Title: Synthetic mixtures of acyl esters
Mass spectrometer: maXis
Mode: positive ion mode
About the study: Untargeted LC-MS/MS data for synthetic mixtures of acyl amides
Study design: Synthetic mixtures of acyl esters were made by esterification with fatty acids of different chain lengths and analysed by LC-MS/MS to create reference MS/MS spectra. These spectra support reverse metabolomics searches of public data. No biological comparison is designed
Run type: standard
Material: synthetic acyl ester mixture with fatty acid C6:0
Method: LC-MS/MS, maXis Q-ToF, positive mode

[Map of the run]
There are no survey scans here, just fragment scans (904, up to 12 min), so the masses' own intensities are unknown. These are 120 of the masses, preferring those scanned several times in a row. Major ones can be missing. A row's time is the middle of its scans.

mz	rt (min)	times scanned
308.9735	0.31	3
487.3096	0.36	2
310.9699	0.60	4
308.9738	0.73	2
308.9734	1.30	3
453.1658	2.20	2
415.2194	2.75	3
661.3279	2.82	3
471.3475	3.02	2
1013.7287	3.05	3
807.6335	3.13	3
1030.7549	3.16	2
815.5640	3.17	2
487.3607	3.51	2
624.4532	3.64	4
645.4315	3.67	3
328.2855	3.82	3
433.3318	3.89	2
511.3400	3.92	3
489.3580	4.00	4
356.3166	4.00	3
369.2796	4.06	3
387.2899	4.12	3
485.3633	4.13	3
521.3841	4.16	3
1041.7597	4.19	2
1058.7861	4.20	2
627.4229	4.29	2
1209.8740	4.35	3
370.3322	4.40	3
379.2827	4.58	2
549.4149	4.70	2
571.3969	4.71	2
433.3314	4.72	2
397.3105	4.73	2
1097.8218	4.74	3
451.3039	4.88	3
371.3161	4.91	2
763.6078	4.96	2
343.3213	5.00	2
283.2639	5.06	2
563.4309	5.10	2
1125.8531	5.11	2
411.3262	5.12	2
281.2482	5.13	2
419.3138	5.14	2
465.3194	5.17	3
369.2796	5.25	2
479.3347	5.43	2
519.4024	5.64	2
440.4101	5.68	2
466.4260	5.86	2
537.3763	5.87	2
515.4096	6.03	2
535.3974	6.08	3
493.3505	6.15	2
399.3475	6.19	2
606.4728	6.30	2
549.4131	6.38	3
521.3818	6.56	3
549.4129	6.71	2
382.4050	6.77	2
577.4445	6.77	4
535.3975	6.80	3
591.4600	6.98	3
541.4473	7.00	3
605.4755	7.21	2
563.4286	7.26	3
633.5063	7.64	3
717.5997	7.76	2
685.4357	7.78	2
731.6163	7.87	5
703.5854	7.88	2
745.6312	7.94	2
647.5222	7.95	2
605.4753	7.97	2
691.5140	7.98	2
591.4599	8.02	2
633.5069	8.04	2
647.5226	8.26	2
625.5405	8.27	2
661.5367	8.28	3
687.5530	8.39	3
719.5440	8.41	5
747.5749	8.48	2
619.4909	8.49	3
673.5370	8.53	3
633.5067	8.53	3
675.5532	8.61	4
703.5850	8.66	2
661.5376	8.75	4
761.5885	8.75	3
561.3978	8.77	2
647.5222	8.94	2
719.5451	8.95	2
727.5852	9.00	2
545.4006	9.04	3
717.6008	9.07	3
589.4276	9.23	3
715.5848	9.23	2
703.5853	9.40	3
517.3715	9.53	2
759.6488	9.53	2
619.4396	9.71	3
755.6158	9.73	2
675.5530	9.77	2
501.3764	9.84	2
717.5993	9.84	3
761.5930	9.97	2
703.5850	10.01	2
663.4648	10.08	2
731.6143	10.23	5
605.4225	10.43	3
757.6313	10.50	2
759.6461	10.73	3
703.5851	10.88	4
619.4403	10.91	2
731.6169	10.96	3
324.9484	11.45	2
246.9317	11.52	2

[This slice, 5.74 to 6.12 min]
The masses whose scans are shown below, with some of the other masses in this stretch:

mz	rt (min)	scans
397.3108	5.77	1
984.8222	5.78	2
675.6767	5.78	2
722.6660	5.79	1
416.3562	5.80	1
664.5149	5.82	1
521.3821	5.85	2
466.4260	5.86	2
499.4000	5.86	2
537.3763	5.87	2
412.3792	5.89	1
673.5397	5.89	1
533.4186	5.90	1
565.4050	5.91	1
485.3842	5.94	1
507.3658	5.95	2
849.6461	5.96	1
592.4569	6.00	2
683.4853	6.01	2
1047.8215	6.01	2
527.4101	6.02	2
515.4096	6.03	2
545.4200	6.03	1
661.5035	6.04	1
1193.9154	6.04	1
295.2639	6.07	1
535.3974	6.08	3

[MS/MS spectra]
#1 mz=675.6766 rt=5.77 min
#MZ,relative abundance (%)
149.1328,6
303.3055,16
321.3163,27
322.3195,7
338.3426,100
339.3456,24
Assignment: [2M+H]+ of FA 22:1 amide, C22H43NO. Another ion of the same compound would help confirm this. Confidence 0.92.
Assigned peaks:
- 338.3426 C22H44NO+
- 303.3055 C22H39+
- 149.1328 C11H17+

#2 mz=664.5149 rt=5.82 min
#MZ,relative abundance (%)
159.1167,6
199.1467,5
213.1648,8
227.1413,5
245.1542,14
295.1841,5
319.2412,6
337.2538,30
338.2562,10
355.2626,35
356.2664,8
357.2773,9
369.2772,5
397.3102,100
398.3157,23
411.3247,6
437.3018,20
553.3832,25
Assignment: Ion formula probably C39H70NO7+. Another ion of the same compound would help confirm this. Some main peaks are unassigned, so the spectrum may be mixed.

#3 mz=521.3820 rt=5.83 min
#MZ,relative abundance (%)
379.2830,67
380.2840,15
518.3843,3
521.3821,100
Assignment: Ion C29H54NaO6+, likely [M+Na]+ of C29H54O6; structure open. Another ion of the same compound would help confirm this. Confidence 0.88.

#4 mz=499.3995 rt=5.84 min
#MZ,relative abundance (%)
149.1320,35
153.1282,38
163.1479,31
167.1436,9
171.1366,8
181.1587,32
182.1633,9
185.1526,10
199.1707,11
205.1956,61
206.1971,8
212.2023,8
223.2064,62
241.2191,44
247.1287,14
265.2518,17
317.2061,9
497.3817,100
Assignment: Comes out with scan 3, and together they fit one molecule, C29H54O6, as [M+Na]+ there and [M+H]+ here. The ion is then C29H55O6+.

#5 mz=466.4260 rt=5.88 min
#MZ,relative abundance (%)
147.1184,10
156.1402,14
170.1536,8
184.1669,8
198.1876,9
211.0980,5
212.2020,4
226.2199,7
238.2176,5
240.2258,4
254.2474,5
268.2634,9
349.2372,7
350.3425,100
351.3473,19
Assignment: Formula candidates: C29H56NO3+, score 0.56. The first would be C29H55NO3 as [M+H]+. Under C29H56NO3+: assigned ions: 350.3425 C23H44NO+, 268.2634 C17H34NO+, 254.2474 C16H32NO+, 170.1536 C10H20NO+.

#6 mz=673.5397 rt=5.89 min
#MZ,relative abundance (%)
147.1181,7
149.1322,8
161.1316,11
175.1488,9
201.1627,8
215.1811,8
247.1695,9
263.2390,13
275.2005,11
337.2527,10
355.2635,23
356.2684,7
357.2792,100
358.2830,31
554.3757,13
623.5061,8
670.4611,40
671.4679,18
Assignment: Ion C42H73O6+, likely [M+H]+ of C42H72O6; structure open. Confidence 0.80.
Assigned peaks:
- 357.2792 C24H37O2+
- 355.2635 C24H35O2+
- 337.2527 C24H33O+
- 275.2005 C18H27O2+
- 247.1695 C16H23O2+
- 201.1627 C15H21+
- 175.1488 C13H19+
- 161.1316 C12H17+
- 149.1322 C11H17+

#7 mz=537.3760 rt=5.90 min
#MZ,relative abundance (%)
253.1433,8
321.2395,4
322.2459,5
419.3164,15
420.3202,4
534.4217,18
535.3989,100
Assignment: The ion is C29H54NaO7+. This scan alone may not settle the call. Some main peaks are unassigned, so the spectrum may be mixed.

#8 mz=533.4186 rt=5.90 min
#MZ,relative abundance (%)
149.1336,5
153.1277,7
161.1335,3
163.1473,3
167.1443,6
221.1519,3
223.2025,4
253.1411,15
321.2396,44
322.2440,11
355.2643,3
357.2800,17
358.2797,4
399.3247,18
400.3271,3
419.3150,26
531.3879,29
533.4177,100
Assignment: Ion formula probably C33H57O5+. This scan alone may not settle the call.

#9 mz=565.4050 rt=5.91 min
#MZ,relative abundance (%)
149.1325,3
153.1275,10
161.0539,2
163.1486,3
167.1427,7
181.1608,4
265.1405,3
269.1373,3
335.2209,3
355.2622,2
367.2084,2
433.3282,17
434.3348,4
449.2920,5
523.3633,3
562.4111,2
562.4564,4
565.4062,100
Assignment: Ion formula probably C31H58NaO7+. This scan alone may not settle the call. Confidence 0.66.
Assigned peaks:
- 565.4062 C31H58NaO7+ precursor
- 433.3282 C25H46NaO4+
- 367.2084 C18H32NaO6+
- 269.1373 C14H21O5+
- 265.1405 C13H22NaO4+
- 167.1427 C11H19O+
- 163.1486 C12H19+
- 153.1275 C10H17O+
- 149.1325 C11H17+

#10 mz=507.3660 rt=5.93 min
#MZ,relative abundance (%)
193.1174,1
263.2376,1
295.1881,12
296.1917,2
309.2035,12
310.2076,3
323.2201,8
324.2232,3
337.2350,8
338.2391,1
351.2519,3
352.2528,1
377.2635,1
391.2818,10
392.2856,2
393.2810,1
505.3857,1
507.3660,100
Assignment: Ion C28H52NaO6+, likely [M+Na]+ of C28H52O6; structure open. This scan alone may not settle the call. Confidence 0.73.
Assigned peaks:
- 507.3660 C28H52NaO6+ precursor
- 391.2818 C22H40NaO4+
- 351.2519 C21H35O4+
- 337.2350 C18H34NaO4+
- 309.2035 C16H30NaO4+
- 295.1881 C15H28NaO4+
- 263.2376 C18H31O+

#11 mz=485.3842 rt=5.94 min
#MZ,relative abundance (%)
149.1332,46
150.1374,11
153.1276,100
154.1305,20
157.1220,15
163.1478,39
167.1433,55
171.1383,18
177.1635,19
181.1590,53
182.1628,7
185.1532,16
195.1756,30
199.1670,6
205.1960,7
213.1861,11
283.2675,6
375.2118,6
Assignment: Elutes with scan 10, and the two masses fit one molecule, C28H52O6, as [M+Na]+ there and [M+H]+ here. The ion is then C28H53O6+.
Assigned peaks:
- 185.1532 C11H21O2+
- 181.1590 C12H21O+
- 177.1635 C13H21+
- 171.1383 C10H19O2+
- 167.1433 C11H19O+
- 163.1478 C12H19+
- 157.1220 C9H17O2+
- 153.1276 C10H17O+

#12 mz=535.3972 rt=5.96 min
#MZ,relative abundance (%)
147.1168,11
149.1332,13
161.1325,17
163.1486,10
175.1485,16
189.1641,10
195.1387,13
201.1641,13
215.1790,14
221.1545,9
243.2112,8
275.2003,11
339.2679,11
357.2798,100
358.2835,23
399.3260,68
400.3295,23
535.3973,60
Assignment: Low-mass fragments fit 163.1486 C12H19+, 161.1325 C12H17+, 147.1168 C11H15+.

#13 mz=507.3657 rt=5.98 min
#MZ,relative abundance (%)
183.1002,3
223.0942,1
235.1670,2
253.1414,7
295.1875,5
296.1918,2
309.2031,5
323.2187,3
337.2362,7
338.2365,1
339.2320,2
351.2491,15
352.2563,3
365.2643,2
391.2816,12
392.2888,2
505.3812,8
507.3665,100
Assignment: Ion formula probably C28H52NaO6+. This scan alone may not settle the call. Confidence 0.68.
Assigned peaks:
- 507.3665 C28H52NaO6+ precursor
- 391.2816 C22H40NaO4+
- 365.2643 C20H38NaO4+
- 351.2491 C19H36NaO4+
- 337.2362 C20H33O4+
- 323.2187 C17H32NaO4+
- 309.2031 C16H30NaO4+
- 295.1875 C15H28NaO4+
- 253.1414 C12H22NaO4+
- 235.1670 C13H24NaO2+
- 223.0942 C10H16NaO4+

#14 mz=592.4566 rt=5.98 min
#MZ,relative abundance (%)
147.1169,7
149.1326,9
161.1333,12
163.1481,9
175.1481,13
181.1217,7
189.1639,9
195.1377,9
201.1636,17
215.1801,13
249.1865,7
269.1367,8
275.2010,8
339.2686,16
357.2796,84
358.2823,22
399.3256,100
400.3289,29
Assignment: Ion C35H62NO6+, likely [M+NH4]+ of C35H58O6; structure open. Confidence 0.98. Likely class: Steroids and steroid derivatives.
Assigned peaks:
- 399.3256 C27H43O2+
- 357.2796 C24H37O2+
- 275.2010 C18H27O2+
- 269.1367 C14H21O5+
- 201.1636 C15H21+
- 195.1377 C12H19O2+
- 189.1639 C14H21+
- 181.1217 C11H17O2+
- 175.1481 C13H19+
- 163.1481 C12H19+
- 149.1326 C11H17+
- 147.1169 C11H15+

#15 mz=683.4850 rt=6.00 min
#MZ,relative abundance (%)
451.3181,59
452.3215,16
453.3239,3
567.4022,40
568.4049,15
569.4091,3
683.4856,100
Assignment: Ion formula probably C40H68NaO7+. Another ion of the same compound would help confirm this. Confidence 0.77.
Assigned peaks:
- 683.4856 C40H68NaO7+ precursor
- 567.4022 C34H56NaO5+
- 451.3181 C28H44NaO3+

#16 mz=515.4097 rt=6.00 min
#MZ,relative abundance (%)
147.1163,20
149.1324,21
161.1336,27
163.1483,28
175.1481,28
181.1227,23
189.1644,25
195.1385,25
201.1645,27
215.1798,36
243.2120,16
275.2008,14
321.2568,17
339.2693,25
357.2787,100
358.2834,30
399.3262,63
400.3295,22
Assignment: The ion is C33H55O4+. Confidence 0.93. Likely class: Steroids and steroid derivatives.
Assigned peaks:
- 399.3262 C27H43O2+
- 357.2787 C24H37O2+
- 339.2693 C24H35O+
- 275.2008 C18H27O2+
- 215.1798 C16H23+
- 195.1385 C12H19O2+
- 189.1644 C14H21+
- 181.1227 C11H17O2+
- 175.1481 C13H19+
- 163.1483 C12H19+
- 149.1324 C11H17+
- 147.1163 C11H15+

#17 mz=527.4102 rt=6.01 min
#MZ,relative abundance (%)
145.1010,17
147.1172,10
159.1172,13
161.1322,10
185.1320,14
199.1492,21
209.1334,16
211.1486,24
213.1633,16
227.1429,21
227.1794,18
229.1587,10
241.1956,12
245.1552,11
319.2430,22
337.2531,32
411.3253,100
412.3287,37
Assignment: Ion formula probably C34H55O4+. Confidence 0.85.
Assigned peaks:
- 411.3253 C28H43O2+
- 337.2531 C24H33O+
- 241.1956 C18H25+
- 229.1587 C16H21O+
- 227.1794 C17H23+
- 227.1429 C16H19O+
- 213.1633 C16H21+
- 211.1486 C16H19+
- 185.1320 C14H17+
- 161.1322 C12H17+
- 159.1172 C12H15+
- 147.1172 C11H15+
- 145.1010 C11H13+

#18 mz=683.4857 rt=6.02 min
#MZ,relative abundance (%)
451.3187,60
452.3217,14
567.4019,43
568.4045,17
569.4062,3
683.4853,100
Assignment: Ion formula probably C40H68NaO7+. Another ion of the same compound would help confirm this. Confidence 0.77.
Assigned peaks:
- 683.4853 C40H68NaO7+ precursor
- 567.4019 C34H56NaO5+
- 451.3187 C28H44NaO3+

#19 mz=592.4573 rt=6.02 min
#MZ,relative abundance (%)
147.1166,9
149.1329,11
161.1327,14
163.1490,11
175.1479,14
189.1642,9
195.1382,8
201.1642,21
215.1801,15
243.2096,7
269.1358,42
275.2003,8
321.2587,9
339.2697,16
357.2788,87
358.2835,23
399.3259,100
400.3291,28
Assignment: Ion C35H62NO6+, likely [M+NH4]+ of C35H58O6; structure open. Confidence 0.98.
Assigned peaks:
- 399.3259 C27H43O2+
- 357.2788 C24H37O2+
- 275.2003 C18H27O2+
- 243.2096 C18H27+
- 215.1801 C16H23+
- 201.1642 C15H21+
- 195.1382 C12H19O2+
- 189.1642 C14H21+
- 175.1479 C13H19+
- 161.1327 C12H17+
- 149.1329 C11H17+
- 147.1166 C11H15+

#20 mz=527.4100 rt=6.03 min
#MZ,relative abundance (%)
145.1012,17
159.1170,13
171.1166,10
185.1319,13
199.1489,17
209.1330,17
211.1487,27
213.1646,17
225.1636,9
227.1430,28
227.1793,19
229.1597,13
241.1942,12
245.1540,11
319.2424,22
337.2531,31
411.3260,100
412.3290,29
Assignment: Ion formula probably C34H55O4+. Confidence 0.85.
Assigned peaks:
- 411.3260 C28H43O2+
- 337.2531 C24H33O+
- 245.1540 C16H21O2+
- 241.1942 C18H25+
- 227.1793 C17H23+
- 227.1430 C16H19O+
- 225.1636 C17H21+
- 211.1487 C16H19+
- 209.1330 C16H17+
- 185.1319 C14H17+
- 171.1166 C13H15+
- 159.1170 C12H15+
- 145.1012 C11H13+

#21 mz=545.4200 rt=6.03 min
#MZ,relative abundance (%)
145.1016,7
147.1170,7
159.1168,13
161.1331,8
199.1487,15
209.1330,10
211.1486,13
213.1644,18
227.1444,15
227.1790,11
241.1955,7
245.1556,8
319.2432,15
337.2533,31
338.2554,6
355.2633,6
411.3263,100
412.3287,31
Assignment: The ion is C34H57O5+. Confidence 0.92.
Assigned peaks:
- 411.3263 C28H43O2+
- 355.2633 C24H35O2+
- 241.1955 C18H25+
- 227.1790 C17H23+
- 213.1644 C16H21+
- 211.1486 C16H19+
- 209.1330 C16H17+
- 199.1487 C15H19+
- 161.1331 C12H17+
- 159.1168 C12H15+
- 147.1170 C11H15+
- 145.1016 C11H13+

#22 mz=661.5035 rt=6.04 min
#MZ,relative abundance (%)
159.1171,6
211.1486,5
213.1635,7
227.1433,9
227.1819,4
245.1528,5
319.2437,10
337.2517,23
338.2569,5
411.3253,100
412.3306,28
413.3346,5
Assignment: Ion formula probably C40H69O7+. Confidence 0.79.
Assigned peaks:
- 411.3253 C28H43O2+
- 337.2517 C24H33O+
- 245.1528 C16H21O2+
- 227.1433 C16H19O+
- 213.1635 C16H21+
- 211.1486 C16H19+
- 159.1171 C12H15+

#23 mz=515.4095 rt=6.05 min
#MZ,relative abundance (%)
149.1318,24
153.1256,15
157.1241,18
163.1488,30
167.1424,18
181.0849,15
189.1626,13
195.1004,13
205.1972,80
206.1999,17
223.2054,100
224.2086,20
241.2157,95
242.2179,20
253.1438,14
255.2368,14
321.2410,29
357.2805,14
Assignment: Ion formula probably C33H55O4+. Confidence 0.85.
Assigned peaks:
- 321.2410 C20H33O3+
- 253.1438 C14H21O4+
- 241.2157 C15H29O2+
- 223.2054 C15H27O+
- 195.1004 C11H15O3+
- 189.1626 C14H21+
- 181.0849 C10H13O3+
- 167.1424 C11H19O+
- 163.1488 C12H19+
- 149.1318 C11H17+

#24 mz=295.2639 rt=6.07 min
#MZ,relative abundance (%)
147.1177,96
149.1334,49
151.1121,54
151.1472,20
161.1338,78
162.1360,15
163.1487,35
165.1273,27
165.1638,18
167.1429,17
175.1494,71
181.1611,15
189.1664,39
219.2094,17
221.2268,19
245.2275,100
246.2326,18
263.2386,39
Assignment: Low-mass fragments fit 167.1429 C11H19O+, 165.1638 C12H21+, 165.1273 C11H17O+, 151.1472 C11H19+, 151.1121 C10H15O+.

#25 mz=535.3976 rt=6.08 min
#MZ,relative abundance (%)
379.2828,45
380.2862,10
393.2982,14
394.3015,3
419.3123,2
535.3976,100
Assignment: Ion formula probably C30H56NaO6+. Confidence 0.66.
Assigned peaks:
- 535.3976 C30H56NaO6+ precursor
- 419.3123 C24H44NaO4+

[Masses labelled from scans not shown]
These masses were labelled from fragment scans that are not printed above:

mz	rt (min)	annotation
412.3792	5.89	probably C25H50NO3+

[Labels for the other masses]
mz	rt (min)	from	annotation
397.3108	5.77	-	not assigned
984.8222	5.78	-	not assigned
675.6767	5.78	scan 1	likely FA 22:1 amide, C22H43NO [2M+H]+, usually a lab contaminant
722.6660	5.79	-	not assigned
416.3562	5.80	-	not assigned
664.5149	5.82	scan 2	tentatively C39H70NO7+ (the spectrum may be mixed)
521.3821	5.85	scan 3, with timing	probably [M+Na]+ of the molecule that gives 499.4000 (C29H54O6)
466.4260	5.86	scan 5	not assigned
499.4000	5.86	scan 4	probably C29H54O6 [M+H]+
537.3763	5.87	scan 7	probably C29H54NaO7+ (the spectrum may be mixed)
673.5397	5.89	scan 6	probably C42H72O6 [M+H]+
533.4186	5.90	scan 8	tentatively C33H57O5+
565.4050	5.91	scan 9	tentatively C31H58NaO7+
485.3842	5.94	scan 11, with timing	probably [M+H]+ of the molecule that gives 507.3658 (C28H52O6)
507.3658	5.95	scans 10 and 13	probably C28H52O6 [M+Na]+
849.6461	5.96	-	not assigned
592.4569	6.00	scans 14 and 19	probably C35H58O6 [M+NH4]+
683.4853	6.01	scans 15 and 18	tentatively C40H68NaO7+
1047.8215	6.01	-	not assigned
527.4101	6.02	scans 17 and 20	tentatively C34H55O4+
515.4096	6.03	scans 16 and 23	C33H55O4+
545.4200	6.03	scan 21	C34H57O5+
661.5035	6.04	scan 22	tentatively C40H69O7+
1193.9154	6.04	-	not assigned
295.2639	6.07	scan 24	not assigned
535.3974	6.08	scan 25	tentatively C30H56NaO6+

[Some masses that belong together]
- At 5.86 min, 2 masses probably come from one molecule, C29H54O6: 499.4000 [M+H]+ and 521.3821 [M+Na]+.
- At 5.95 min, 2 masses probably come from one molecule, C28H52O6: 507.3658 [M+Na]+ and 485.3842 [M+H]+.